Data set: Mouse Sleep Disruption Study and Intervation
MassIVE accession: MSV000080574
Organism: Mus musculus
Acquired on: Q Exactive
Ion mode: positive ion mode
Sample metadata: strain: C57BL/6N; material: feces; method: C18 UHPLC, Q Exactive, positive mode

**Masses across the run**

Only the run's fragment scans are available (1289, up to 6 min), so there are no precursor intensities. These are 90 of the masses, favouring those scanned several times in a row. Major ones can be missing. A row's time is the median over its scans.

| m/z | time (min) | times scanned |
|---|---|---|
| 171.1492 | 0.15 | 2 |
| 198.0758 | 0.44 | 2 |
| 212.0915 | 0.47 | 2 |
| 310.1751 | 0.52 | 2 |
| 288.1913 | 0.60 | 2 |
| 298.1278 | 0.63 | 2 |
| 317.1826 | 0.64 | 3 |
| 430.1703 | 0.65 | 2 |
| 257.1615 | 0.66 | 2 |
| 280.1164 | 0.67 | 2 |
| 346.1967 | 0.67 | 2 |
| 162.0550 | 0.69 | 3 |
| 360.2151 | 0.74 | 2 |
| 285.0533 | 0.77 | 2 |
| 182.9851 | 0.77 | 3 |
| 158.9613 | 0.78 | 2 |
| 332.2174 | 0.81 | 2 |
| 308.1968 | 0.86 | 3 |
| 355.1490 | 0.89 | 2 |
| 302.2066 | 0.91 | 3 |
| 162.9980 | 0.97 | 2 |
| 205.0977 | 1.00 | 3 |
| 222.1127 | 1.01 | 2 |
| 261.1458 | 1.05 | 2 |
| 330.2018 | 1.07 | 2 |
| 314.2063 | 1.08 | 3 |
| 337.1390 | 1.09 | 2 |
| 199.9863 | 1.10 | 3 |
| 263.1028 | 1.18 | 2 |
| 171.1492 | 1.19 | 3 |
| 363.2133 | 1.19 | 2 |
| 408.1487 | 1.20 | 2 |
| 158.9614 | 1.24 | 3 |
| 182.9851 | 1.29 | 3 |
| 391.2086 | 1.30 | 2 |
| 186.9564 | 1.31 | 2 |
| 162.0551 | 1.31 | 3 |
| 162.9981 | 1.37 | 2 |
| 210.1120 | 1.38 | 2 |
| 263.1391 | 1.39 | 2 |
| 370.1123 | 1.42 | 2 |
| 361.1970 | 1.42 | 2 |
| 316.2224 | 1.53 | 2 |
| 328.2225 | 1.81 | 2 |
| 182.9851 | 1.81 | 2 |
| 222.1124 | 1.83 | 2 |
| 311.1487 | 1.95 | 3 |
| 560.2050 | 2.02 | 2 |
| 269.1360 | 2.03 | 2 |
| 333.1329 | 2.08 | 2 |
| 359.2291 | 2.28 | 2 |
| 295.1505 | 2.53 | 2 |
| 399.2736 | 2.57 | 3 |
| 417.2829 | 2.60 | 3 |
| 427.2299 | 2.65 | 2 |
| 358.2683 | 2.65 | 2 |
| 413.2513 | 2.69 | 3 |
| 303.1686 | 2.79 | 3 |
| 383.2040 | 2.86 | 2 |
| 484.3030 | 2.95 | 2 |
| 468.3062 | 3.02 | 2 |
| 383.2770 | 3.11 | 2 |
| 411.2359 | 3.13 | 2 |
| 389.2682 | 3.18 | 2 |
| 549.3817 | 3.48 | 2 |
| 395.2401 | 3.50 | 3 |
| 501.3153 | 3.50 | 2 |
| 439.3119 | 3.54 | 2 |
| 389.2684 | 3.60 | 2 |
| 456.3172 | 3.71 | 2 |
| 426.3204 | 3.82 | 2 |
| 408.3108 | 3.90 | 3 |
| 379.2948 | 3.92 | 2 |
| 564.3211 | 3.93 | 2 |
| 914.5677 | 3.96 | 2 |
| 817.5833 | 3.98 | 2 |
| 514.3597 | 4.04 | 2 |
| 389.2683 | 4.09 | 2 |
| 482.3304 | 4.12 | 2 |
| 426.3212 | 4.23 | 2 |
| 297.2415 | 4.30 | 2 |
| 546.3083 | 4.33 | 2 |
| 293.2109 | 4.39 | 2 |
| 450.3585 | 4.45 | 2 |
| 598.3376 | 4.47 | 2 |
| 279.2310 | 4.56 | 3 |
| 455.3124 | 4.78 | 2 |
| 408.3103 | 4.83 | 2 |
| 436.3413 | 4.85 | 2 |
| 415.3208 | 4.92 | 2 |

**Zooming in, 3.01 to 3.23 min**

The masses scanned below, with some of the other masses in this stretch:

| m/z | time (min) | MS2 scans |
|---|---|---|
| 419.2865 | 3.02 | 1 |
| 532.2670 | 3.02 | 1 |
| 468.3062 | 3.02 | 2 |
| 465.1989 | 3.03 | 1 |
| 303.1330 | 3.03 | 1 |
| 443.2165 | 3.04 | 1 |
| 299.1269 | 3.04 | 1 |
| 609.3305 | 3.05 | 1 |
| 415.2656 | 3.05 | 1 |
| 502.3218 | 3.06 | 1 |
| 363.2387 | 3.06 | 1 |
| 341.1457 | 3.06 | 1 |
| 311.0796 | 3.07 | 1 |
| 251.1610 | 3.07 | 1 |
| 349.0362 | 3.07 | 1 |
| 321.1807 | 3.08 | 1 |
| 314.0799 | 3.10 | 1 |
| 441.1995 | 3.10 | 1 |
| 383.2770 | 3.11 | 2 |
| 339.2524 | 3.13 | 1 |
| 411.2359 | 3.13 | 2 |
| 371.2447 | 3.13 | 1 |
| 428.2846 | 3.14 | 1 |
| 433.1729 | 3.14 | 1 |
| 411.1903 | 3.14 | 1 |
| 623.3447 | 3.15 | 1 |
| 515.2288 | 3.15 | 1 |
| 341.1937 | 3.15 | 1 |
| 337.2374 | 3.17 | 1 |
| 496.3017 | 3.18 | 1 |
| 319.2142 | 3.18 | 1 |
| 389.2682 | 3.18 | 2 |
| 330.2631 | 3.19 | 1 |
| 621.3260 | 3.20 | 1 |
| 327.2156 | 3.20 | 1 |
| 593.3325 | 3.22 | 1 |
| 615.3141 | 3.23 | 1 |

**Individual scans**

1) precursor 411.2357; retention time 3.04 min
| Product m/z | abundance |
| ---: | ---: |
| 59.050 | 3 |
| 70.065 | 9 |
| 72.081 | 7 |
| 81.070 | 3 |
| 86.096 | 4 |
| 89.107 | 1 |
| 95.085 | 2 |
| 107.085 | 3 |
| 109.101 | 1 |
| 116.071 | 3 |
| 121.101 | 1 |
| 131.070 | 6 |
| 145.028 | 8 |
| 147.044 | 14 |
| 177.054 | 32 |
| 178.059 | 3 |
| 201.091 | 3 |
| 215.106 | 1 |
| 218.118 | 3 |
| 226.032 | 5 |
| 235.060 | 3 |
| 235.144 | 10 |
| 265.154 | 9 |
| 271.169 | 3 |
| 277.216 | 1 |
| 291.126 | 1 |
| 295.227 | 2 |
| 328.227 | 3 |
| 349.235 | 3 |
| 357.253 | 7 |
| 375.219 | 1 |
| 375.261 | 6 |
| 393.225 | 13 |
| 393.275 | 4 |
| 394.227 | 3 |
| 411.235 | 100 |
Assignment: Precursor loses H2O to 393.225, HCl to 375.261. Small ions: 116.071 C5H10NO2+, 107.085 C8H11+, 86.096 C5H12N+, 81.070 C6H9+, 72.081 C4H10N+, 70.065 C4H8N+, 59.050 C3H7O+. Often a marker: 70.065 (proline immonium); isomers are possible. No formula scored well. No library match.

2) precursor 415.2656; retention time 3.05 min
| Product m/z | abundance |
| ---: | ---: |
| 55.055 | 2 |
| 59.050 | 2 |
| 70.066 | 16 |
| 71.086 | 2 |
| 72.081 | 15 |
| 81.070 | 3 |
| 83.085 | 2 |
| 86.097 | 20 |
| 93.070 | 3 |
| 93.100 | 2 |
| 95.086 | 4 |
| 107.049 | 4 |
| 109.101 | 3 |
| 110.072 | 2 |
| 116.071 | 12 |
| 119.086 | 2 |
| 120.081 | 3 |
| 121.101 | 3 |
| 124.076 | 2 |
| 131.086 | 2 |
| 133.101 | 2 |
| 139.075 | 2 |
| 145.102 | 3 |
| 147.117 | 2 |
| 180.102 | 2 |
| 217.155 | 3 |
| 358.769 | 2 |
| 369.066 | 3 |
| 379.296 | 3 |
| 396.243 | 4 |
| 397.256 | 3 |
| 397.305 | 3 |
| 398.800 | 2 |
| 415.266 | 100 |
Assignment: Precursor loses H2O to 397.256. Small ions: 147.117 C11H15+, 145.102 C11H13+, 133.101 C10H13+, 131.086 C10H11+, 121.101 C9H13+, 120.081 C8H10N+, 119.086 C9H11+, 116.071 C5H10NO2+, 109.101 C8H13+, 95.086 C7H11+, 93.070 C7H9+, 86.097 C5H12N+, 83.085 C6H11+, 81.070 C6H9+, 72.081 C4H10N+, 71.086 C5H11+, 70.066 C4H8N+, 59.050 C3H7O+, 55.055 C4H7+. Often a marker: 86.097 (leucine or isoleucine immonium), 70.066 (proline immonium); isomers are possible. No formula scored well. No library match.

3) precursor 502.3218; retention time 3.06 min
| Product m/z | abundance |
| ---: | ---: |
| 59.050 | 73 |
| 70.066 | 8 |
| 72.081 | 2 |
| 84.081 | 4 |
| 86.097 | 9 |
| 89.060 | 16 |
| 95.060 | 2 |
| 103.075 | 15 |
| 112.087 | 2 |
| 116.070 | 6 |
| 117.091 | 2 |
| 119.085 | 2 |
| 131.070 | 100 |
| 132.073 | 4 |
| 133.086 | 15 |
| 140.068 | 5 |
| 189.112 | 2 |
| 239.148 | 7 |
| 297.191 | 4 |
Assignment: Tentative composition C22H48NO11+. Estimated probability 0.59.
Fragment ions:
297.191 C13H29O7+
239.148 C10H23O6+
133.086 C6H13O3+
131.070 C6H11O3+
103.075 C5H11O2+
89.060 C4H9O2+
59.050 C3H7O+

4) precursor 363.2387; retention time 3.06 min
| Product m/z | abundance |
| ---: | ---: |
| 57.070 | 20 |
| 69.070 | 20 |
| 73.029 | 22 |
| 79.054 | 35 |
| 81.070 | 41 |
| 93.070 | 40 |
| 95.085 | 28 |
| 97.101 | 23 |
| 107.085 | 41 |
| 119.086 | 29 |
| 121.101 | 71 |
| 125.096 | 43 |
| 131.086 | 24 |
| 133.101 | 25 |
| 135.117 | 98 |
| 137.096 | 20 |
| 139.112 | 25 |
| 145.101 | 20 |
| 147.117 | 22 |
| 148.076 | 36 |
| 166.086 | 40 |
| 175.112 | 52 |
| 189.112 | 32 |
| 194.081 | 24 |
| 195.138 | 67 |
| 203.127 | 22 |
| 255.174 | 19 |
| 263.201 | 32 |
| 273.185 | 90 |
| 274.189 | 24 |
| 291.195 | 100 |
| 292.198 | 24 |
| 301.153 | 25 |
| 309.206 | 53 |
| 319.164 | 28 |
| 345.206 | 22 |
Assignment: Likely formula C18H34O7 ([M+H]+, ion C18H35O7+). Estimated probability 0.96.
Fragment ions:
309.206 C18H29O4+ (loss of 3 H2O)
291.195 C18H27O3+
273.185 C18H25O2+
263.201 C17H27O2+
203.127 C10H19O4+
195.138 C12H19O2+
189.112 C9H17O4+
175.112 C12H15O+
147.117 C11H15+
145.101 C11H13+
139.112 C9H15O+
137.096 C9H13O+
135.117 C10H15+
133.101 C10H13+
131.086 C10H11+
125.096 C8H13O+
121.101 C9H13+
119.086 C9H11+
107.085 C8H11+
97.101 C7H13+
95.085 C7H11+
93.070 C7H9+
81.070 C6H9+
79.054 C6H7+
73.029 C3H5O2+
69.070 C5H9+
57.070 C4H9+

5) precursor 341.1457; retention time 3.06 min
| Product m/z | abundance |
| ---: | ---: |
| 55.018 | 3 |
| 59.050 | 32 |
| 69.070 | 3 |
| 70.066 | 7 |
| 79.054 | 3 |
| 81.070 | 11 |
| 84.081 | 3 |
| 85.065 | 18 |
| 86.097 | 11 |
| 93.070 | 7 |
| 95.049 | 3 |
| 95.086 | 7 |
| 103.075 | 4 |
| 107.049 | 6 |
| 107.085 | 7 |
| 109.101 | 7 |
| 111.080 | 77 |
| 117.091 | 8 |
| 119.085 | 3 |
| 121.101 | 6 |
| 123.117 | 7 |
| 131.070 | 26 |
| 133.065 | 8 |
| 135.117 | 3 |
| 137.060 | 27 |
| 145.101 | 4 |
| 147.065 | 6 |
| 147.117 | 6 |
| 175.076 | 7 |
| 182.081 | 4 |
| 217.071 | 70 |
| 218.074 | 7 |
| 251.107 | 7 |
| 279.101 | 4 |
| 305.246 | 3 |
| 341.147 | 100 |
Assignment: Tentative composition C17H22N2NaO4+. Another ion of the same compound would help confirm this. Estimated probability 0.85.
Fragment ions:
341.147 C17H22N2NaO4+ precursor
279.101 C16H16NaO3+ (loss of CH6N2O)
251.107 C17H15O2+
217.071 C10H12NNaO3+•
182.081 C9H12NO3+
175.076 C11H11O2+
147.117 C11H15+
147.065 C6H11O4+
145.101 C11H13+
137.060 C8H9O2+
135.117 C10H15+
133.065 C9H9O+
131.070 C6H11O3+
123.117 C9H15+
121.101 C9H13+
119.085 C9H11+
117.091 C6H13O2+
111.080 C7H11O+
109.101 C8H13+
107.085 C8H11+
107.049 C7H7O+
103.075 C5H11O2+
95.086 C7H11+
93.070 C7H9+
86.097 C5H12N+
85.065 C5H9O+
81.070 C6H9+
70.066 C4H8N+
69.070 C5H9+
59.050 C3H7O+
55.018 C3H3O+

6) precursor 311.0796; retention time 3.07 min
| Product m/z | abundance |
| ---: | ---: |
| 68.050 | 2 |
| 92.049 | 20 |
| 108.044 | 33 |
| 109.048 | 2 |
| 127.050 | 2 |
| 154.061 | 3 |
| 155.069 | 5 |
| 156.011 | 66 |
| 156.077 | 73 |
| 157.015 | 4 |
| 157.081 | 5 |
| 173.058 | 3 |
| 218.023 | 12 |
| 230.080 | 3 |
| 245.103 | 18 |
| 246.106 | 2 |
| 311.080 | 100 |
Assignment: Level 2: Sulfadimethoxine | C12H14N4O4S | [M+H]+ | COc1cc(NS(=O)(=O)c2ccc(N)cc2)nc(OC)n1 The spectrum does not separate it from Sulfadoxine (COc1ncnc(NS(=O)(=O)c2ccc(N)cc2)c1OC).
Fragment ions:
311.080 C12H15N4O4S+ precursor
245.103 C12H13N4O2+ (loss of H2O2S)
218.023 C6H8N3O4S+ (loss of C6H7N)
156.077 C6H10N3O2+
156.011 C6H6NO2S+
154.061 C6H8N3O2+
127.050 C5H7N2O2+
108.044 C6H6NO+
92.049 C6H6N+

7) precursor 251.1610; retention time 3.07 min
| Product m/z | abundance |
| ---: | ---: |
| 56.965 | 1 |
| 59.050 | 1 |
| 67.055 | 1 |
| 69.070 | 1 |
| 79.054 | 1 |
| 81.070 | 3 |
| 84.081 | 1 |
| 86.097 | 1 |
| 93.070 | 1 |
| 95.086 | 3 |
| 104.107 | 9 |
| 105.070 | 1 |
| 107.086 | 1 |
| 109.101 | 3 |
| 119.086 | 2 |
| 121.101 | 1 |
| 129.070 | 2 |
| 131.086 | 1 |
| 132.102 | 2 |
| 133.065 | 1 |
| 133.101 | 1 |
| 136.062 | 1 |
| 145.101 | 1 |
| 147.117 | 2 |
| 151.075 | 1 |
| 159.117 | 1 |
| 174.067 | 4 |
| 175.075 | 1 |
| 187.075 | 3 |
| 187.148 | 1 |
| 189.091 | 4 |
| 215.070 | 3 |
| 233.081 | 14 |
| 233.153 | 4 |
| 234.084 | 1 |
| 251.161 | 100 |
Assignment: Small ions: 109.101 C8H13+, 104.107 C5H14NO+, 95.086 C7H11+, 86.097 C5H12N+, 84.081 C5H10N+, 81.070 C6H9+, 69.070 C5H9+, 67.055 C5H7+, 59.050 C3H7O+. Often a marker: 104.107 (choline); isomers are possible. No formula scored well. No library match.

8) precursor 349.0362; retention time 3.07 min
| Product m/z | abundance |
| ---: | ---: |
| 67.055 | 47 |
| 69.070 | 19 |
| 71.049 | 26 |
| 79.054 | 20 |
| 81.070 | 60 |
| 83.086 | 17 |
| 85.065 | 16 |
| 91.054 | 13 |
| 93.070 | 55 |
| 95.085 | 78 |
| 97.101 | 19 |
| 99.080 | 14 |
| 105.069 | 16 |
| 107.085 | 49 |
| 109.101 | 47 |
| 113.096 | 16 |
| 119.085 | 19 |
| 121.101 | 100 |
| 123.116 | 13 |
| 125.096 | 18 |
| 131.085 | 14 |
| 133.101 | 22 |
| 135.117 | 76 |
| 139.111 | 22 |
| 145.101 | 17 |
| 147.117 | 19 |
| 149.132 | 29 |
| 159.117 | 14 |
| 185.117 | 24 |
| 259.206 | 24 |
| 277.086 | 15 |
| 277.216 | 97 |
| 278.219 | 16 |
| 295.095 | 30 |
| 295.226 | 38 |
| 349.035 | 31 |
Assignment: Elutes with scan 6, and the two masses fit one molecule, C12H14N4O4S, as [M+H]+ there and [M+K]+ here. Without that clue: Small ions: 147.117 C11H15+, 145.101 C11H13+, 135.117 C10H15+, 133.101 C10H13+, 131.085 C10H11+, 123.116 C9H15+, 121.101 C9H13+, 119.085 C9H11+, 109.101 C8H13+, 107.085 C8H11+, 105.069 C8H9+, 97.101 C7H13+, 95.085 C7H11+, 93.070 C7H9+, 91.054 C7H7+, 83.086 C6H11+, 81.070 C6H9+, 79.054 C6H7+, 69.070 C5H9+, 67.055 C5H7+. No formula scored well. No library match.

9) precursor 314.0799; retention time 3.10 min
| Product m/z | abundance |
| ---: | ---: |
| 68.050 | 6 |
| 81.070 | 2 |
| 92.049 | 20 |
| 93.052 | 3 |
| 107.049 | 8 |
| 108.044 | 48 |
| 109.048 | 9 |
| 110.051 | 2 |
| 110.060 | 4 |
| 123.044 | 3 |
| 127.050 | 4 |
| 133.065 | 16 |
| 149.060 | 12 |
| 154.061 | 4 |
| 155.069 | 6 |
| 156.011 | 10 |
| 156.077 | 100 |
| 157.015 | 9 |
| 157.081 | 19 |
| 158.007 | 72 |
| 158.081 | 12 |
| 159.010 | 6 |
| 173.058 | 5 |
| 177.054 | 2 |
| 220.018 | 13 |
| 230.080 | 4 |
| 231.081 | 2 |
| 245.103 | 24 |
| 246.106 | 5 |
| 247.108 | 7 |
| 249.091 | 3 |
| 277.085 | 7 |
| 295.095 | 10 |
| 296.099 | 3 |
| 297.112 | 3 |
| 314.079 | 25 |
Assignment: Small ions: 92.049 C6H6N+, 68.050 C4H6N+. Candidate ion formulas, none certain: C12H16N3O5S+ 0.38. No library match.

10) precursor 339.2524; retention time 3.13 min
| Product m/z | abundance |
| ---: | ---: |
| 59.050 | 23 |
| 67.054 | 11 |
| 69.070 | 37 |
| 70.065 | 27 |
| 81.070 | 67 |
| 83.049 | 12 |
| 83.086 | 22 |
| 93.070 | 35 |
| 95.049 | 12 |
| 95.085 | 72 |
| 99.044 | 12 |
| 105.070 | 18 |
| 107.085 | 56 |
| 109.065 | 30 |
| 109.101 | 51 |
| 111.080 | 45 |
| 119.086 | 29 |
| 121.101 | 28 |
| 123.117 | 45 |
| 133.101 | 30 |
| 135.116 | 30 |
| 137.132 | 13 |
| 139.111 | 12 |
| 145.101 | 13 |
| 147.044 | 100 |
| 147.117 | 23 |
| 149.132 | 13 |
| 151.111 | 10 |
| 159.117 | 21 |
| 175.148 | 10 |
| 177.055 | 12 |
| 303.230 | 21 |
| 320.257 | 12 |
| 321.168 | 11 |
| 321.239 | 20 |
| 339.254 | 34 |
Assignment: Precursor loses 2 H2O to 303.230. Small ions: 149.132 C11H17+, 147.117 C11H15+, 137.132 C10H17+, 135.116 C10H15+, 133.101 C10H13+, 123.117 C9H15+, 121.101 C9H13+, 119.086 C9H11+, 109.101 C8H13+, 107.085 C8H11+, 105.070 C8H9+, 95.085 C7H11+, 93.070 C7H9+, 83.086 C6H11+, 81.070 C6H9+, 70.065 C4H8N+, 69.070 C5H9+, 67.054 C5H7+, 59.050 C3H7O+. Often a marker: 70.065 (proline immonium); isomers are possible. No formula scored well. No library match.

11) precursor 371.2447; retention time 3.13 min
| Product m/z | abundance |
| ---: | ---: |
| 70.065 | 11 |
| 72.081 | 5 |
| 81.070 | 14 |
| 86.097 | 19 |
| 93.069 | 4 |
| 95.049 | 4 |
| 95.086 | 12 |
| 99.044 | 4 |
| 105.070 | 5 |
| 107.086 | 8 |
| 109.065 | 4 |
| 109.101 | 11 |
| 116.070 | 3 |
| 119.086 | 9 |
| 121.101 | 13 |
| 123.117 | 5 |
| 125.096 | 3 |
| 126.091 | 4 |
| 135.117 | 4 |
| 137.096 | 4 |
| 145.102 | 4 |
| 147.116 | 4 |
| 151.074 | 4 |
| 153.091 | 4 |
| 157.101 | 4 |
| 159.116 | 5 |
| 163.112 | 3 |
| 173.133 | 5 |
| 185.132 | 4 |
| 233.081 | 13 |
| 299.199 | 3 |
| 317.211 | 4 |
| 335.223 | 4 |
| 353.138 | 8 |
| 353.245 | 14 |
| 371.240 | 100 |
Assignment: Precursor loses 2 H2O to 335.223. Small ions: 173.133 C13H17+, 159.116 C12H15+, 157.101 C12H13+, 147.116 C11H15+, 145.102 C11H13+, 135.117 C10H15+, 123.117 C9H15+, 121.101 C9H13+, 119.086 C9H11+, 116.070 C5H10NO2+, 109.101 C8H13+, 107.086 C8H11+, 105.070 C8H9+, 95.086 C7H11+, 93.069 C7H9+, 86.097 C5H12N+, 81.070 C6H9+, 72.081 C4H10N+, 70.065 C4H8N+. Often a marker: 86.097 (leucine or isoleucine immonium), 70.065 (proline immonium); isomers are possible. No formula scored well. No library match.

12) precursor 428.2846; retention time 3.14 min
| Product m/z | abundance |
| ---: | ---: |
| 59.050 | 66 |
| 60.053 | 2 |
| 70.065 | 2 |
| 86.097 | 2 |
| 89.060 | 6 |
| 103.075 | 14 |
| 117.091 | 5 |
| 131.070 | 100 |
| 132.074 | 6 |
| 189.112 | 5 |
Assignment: Likely formula C19H38O9 ([M+NH4]+, ion C19H42NO9+). Estimated probability 0.86.
Fragment ions:
189.112 C9H17O4+
131.070 C6H11O3+
117.091 C6H13O2+
103.075 C5H11O2+
89.060 C4H9O2+
59.050 C3H7O+

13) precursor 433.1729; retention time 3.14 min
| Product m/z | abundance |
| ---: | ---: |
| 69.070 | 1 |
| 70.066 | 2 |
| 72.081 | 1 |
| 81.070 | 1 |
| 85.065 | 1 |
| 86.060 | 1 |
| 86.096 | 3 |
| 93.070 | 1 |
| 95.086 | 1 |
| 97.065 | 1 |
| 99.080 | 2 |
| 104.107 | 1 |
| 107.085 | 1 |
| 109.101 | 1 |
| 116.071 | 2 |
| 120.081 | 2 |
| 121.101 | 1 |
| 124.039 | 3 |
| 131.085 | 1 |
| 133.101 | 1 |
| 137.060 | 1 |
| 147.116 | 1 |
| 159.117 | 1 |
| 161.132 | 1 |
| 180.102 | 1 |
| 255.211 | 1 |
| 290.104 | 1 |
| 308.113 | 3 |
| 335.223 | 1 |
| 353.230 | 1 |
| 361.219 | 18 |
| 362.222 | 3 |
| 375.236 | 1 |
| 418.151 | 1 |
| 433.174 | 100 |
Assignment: Composition C23H26N2NaO5+; not identified further. Another ion of the same compound would help confirm this.

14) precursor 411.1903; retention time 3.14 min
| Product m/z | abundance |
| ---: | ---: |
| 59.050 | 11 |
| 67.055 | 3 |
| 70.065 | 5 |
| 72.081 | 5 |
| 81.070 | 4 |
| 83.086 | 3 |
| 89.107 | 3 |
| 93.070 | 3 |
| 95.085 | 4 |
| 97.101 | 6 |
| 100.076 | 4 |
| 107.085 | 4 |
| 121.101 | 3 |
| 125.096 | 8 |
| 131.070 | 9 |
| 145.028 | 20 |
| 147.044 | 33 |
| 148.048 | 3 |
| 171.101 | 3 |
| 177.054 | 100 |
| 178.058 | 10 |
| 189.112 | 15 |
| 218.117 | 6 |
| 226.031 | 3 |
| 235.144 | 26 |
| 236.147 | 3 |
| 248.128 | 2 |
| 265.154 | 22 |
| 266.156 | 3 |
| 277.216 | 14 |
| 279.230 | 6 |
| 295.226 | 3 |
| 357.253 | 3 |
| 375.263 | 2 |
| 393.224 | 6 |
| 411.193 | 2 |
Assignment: [M+H]+ of C23H26N2O5, probably COc1cc(C=CC(=O)NCCCCNC(=O)C=Cc2ccc(O)cc2)ccc1O. Estimated probability 0.70.
Chance of each structure for C23H26N2O5 [M+H]+:
COc1cc(C=CC(=O)NCCCCNC(=O)C=Cc2ccc(O)cc2)ccc1O (0.70)
Coumaroyl feruloylputrescine, COc1cc(C=CC(=O)N(CCCCN)C(=O)C=Cc2ccc(O)cc2)ccc1O (0.04)
other (0.26)
Fragment ions:
411.193 C23H27N2O5+ precursor
265.154 C14H21N2O3+
235.144 C13H19N2O2+
218.117 C13H16NO2+
189.112 C9H17O4+
177.054 C10H9O3+ feruloyl acylium
147.044 C9H7O2+ coumaroyl acylium
145.028 C9H5O2+
131.070 C6H11O3+
125.096 C8H13O+
97.101 C7H13+
81.070 C6H9+
72.081 C4H10N+
70.065 C4H8N+
59.050 C3H7O+

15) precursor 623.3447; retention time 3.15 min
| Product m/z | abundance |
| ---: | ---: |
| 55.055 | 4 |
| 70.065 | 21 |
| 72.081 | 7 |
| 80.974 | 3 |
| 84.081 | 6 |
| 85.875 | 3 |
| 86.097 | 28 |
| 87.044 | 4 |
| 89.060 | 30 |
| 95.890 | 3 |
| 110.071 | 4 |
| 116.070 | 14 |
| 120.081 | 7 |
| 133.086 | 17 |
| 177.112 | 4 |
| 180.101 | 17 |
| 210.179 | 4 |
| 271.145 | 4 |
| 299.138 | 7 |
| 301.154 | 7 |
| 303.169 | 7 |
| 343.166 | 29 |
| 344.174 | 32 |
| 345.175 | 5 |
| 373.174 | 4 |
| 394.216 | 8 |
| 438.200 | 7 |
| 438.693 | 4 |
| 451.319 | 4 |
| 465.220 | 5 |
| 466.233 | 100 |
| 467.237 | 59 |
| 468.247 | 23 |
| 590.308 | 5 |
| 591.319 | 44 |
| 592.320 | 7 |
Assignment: Tentative composition C34H47N4O7+. Estimated probability 0.66.
Fragment ions:
591.319 C33H43N4O6+ (loss of CH4O)
468.247 C26H34N3O5+
466.233 C26H32N3O5+
438.200 C24H28N3O5+
344.174 C22H22N3O+
343.166 C19H23N2O4+
303.169 C17H23N2O3+
301.154 C17H21N2O3+
299.138 C17H19N2O3+
180.101 C10H14NO2+
120.081 C8H10N+
116.070 C5H10NO2+
110.071 C5H8N3+
86.097 C5H12N+
84.081 C5H10N+
72.081 C4H10N+
70.065 C4H8N+
55.055 C4H7+

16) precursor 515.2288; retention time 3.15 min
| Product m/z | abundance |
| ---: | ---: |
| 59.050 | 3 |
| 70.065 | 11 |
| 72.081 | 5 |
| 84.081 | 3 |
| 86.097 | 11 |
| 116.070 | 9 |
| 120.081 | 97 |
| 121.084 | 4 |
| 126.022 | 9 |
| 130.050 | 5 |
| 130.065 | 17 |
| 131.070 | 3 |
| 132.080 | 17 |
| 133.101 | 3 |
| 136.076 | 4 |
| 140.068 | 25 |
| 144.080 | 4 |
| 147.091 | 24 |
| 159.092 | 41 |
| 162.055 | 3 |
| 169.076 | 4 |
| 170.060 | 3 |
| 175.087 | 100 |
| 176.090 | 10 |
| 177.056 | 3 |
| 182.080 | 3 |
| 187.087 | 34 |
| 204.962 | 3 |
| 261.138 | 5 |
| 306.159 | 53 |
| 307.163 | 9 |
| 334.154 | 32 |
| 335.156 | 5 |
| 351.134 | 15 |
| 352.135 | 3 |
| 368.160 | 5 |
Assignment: [M+H]+ of C29H30N4O5; probably NC(Cc1ccccc1)C(=O)NC(Cc1c[nH]c2ccccc12)C(=O)NC(Cc1ccc(O)cc1)C(=O)O or a near isomer. Estimated probability 0.77.
Fragment ions:
368.160 C20H22N3O4+
351.134 C20H19N2O4+
334.154 C20H20N3O2+
306.159 C19H20N3O+
261.138 C18H17N2+
187.087 C11H11N2O+
175.087 C10H11N2O+
169.076 C11H9N2+
159.092 C10H11N2+
147.091 C9H11N2+
140.068 C5H8N4O+•
132.080 C9H10N+
130.065 C9H8N+
130.050 C5H8NO3+
120.081 C8H10N+
116.070 C5H10NO2+
86.097 C5H12N+
72.081 C4H10N+
70.065 C4H8N+

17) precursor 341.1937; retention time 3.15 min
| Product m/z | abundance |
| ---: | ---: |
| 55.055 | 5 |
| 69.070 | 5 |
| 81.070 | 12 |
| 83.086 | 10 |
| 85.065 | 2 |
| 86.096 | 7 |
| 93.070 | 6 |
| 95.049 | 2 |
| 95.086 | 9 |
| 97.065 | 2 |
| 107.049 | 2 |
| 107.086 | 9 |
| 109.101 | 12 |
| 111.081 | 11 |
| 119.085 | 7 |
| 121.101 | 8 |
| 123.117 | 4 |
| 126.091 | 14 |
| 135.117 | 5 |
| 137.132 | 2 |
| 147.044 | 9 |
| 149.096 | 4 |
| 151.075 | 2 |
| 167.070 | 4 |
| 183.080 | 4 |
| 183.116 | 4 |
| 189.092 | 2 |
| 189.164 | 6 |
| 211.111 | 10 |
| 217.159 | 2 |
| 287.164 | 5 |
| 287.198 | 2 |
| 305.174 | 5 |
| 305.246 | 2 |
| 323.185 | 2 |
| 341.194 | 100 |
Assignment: Precursor loses H2O to 323.185, 2 H2O to 305.174, 3 H2O to 287.164. Small ions: 137.132 C10H17+, 135.117 C10H15+, 123.117 C9H15+, 121.101 C9H13+, 119.085 C9H11+, 109.101 C8H13+, 107.086 C8H11+, 95.086 C7H11+, 93.070 C7H9+, 86.096 C5H12N+, 83.086 C6H11+, 81.070 C6H9+, 69.070 C5H9+, 55.055 C4H7+. Often a marker: 86.096 (leucine or isoleucine immonium); isomers are possible. No formula scored well. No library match.

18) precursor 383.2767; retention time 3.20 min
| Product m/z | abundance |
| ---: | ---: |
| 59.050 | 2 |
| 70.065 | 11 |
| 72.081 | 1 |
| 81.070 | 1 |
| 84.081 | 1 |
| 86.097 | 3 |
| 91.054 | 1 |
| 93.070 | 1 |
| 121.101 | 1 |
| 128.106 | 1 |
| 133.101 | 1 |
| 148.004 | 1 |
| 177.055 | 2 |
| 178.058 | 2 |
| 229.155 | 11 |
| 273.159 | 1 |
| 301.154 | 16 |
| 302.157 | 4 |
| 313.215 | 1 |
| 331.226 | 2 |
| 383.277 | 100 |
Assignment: Small ions: 86.097 C5H12N+, 70.065 C4H8N+, 59.050 C3H7O+. Often a marker: 86.097 (leucine or isoleucine immonium), 70.065 (proline immonium); isomers are possible. No formula scored well. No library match.

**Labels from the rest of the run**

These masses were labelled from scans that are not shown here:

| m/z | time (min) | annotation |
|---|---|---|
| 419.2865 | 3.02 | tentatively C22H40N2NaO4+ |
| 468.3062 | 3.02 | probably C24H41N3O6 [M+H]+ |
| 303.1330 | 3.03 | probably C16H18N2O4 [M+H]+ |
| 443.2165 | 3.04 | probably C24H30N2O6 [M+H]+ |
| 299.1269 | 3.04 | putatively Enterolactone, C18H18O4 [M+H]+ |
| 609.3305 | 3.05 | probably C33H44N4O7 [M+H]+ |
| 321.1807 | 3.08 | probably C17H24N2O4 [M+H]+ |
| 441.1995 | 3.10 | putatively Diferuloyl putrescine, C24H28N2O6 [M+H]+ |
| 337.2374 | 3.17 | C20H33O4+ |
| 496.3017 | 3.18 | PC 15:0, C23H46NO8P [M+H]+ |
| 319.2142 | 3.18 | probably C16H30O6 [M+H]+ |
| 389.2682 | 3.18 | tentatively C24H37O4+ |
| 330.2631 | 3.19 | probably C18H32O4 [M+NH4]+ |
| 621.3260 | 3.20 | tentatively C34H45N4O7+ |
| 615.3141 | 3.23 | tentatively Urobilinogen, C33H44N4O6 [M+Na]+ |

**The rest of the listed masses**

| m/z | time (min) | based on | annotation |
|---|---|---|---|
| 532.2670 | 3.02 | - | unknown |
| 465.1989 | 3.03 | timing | probably [M+Na]+ of the molecule that gives 443.2165 (C24H30N2O6) |
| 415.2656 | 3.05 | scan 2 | unknown |
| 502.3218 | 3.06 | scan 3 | tentatively C22H48NO11+ |
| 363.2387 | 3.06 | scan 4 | probably C18H34O7 [M+H]+ |
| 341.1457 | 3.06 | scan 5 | tentatively C17H22N2NaO4+ |
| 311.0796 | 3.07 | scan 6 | putatively Sulfadimethoxine or an isomer, C12H14N4O4S [M+H]+, often an added standard |
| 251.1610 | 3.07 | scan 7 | unknown |
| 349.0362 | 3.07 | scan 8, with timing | probably [M+K]+ of the molecule that gives 311.0796 (putatively Sulfadimethoxine or an isomer), often an added standard |
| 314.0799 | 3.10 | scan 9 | unknown |
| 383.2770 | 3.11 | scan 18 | unknown |
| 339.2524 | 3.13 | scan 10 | unknown |
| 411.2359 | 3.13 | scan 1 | unknown |
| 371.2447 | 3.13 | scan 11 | unknown |
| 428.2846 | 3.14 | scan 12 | probably C19H38O9 [M+NH4]+ |
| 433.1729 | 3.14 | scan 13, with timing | probably [M+Na]+ of the molecule that gives 411.1903 (C23H26N2O5) |
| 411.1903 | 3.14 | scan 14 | likely COc1cc(C=CC(=O)NCCCCNC(=O)C=Cc2ccc(O)cc2)ccc1O, C23H26N2O5 [M+H]+ |
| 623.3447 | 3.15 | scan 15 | tentatively C34H47N4O7+ |
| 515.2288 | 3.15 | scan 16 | likely NC(Cc1ccccc1)C(=O)NC(Cc1c[nH]c2ccccc12)C(=O)NC(Cc1ccc(O)cc1)C(=O)O or an isomer, C29H30N4O5 [M+H]+ |
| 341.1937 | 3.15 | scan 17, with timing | probably [M+Na]+ of the molecule that gives 319.2142 (C16H30O6) |
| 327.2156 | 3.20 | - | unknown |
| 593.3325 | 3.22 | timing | probably [M+H]+ of the molecule that gives 615.3141 (tentatively Urobilinogen) |

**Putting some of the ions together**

- At 3.04 min, 2 masses probably come from one molecule, C24H30N2O6: 443.2165 [M+H]+ and 465.1989 [M+Na]+.
- At 3.07 min, 2 masses probably come from one molecule, putatively Sulfadimethoxine or an isomer (C12H14N4O4S), often an added standard: 311.0796 [M+H]+ and 349.0362 [M+K]+.
- At 3.14 min, 2 masses probably come from one molecule, likely COc1cc(C=CC(=O)NCCCCNC(=O)C=Cc2ccc(O)cc2)ccc1O (C23H26N2O5): 411.1903 [M+H]+ and 433.1729 [M+Na]+.
- At 3.18 min, 2 masses probably come from one molecule, C16H30O6: 319.2142 [M+H]+ and 341.1937 [M+Na]+.
- At 3.23 min, 2 masses probably come from one molecule, tentatively Urobilinogen (C33H44N4O6): 615.3141 [M+Na]+ and 593.3325 [M+H]+.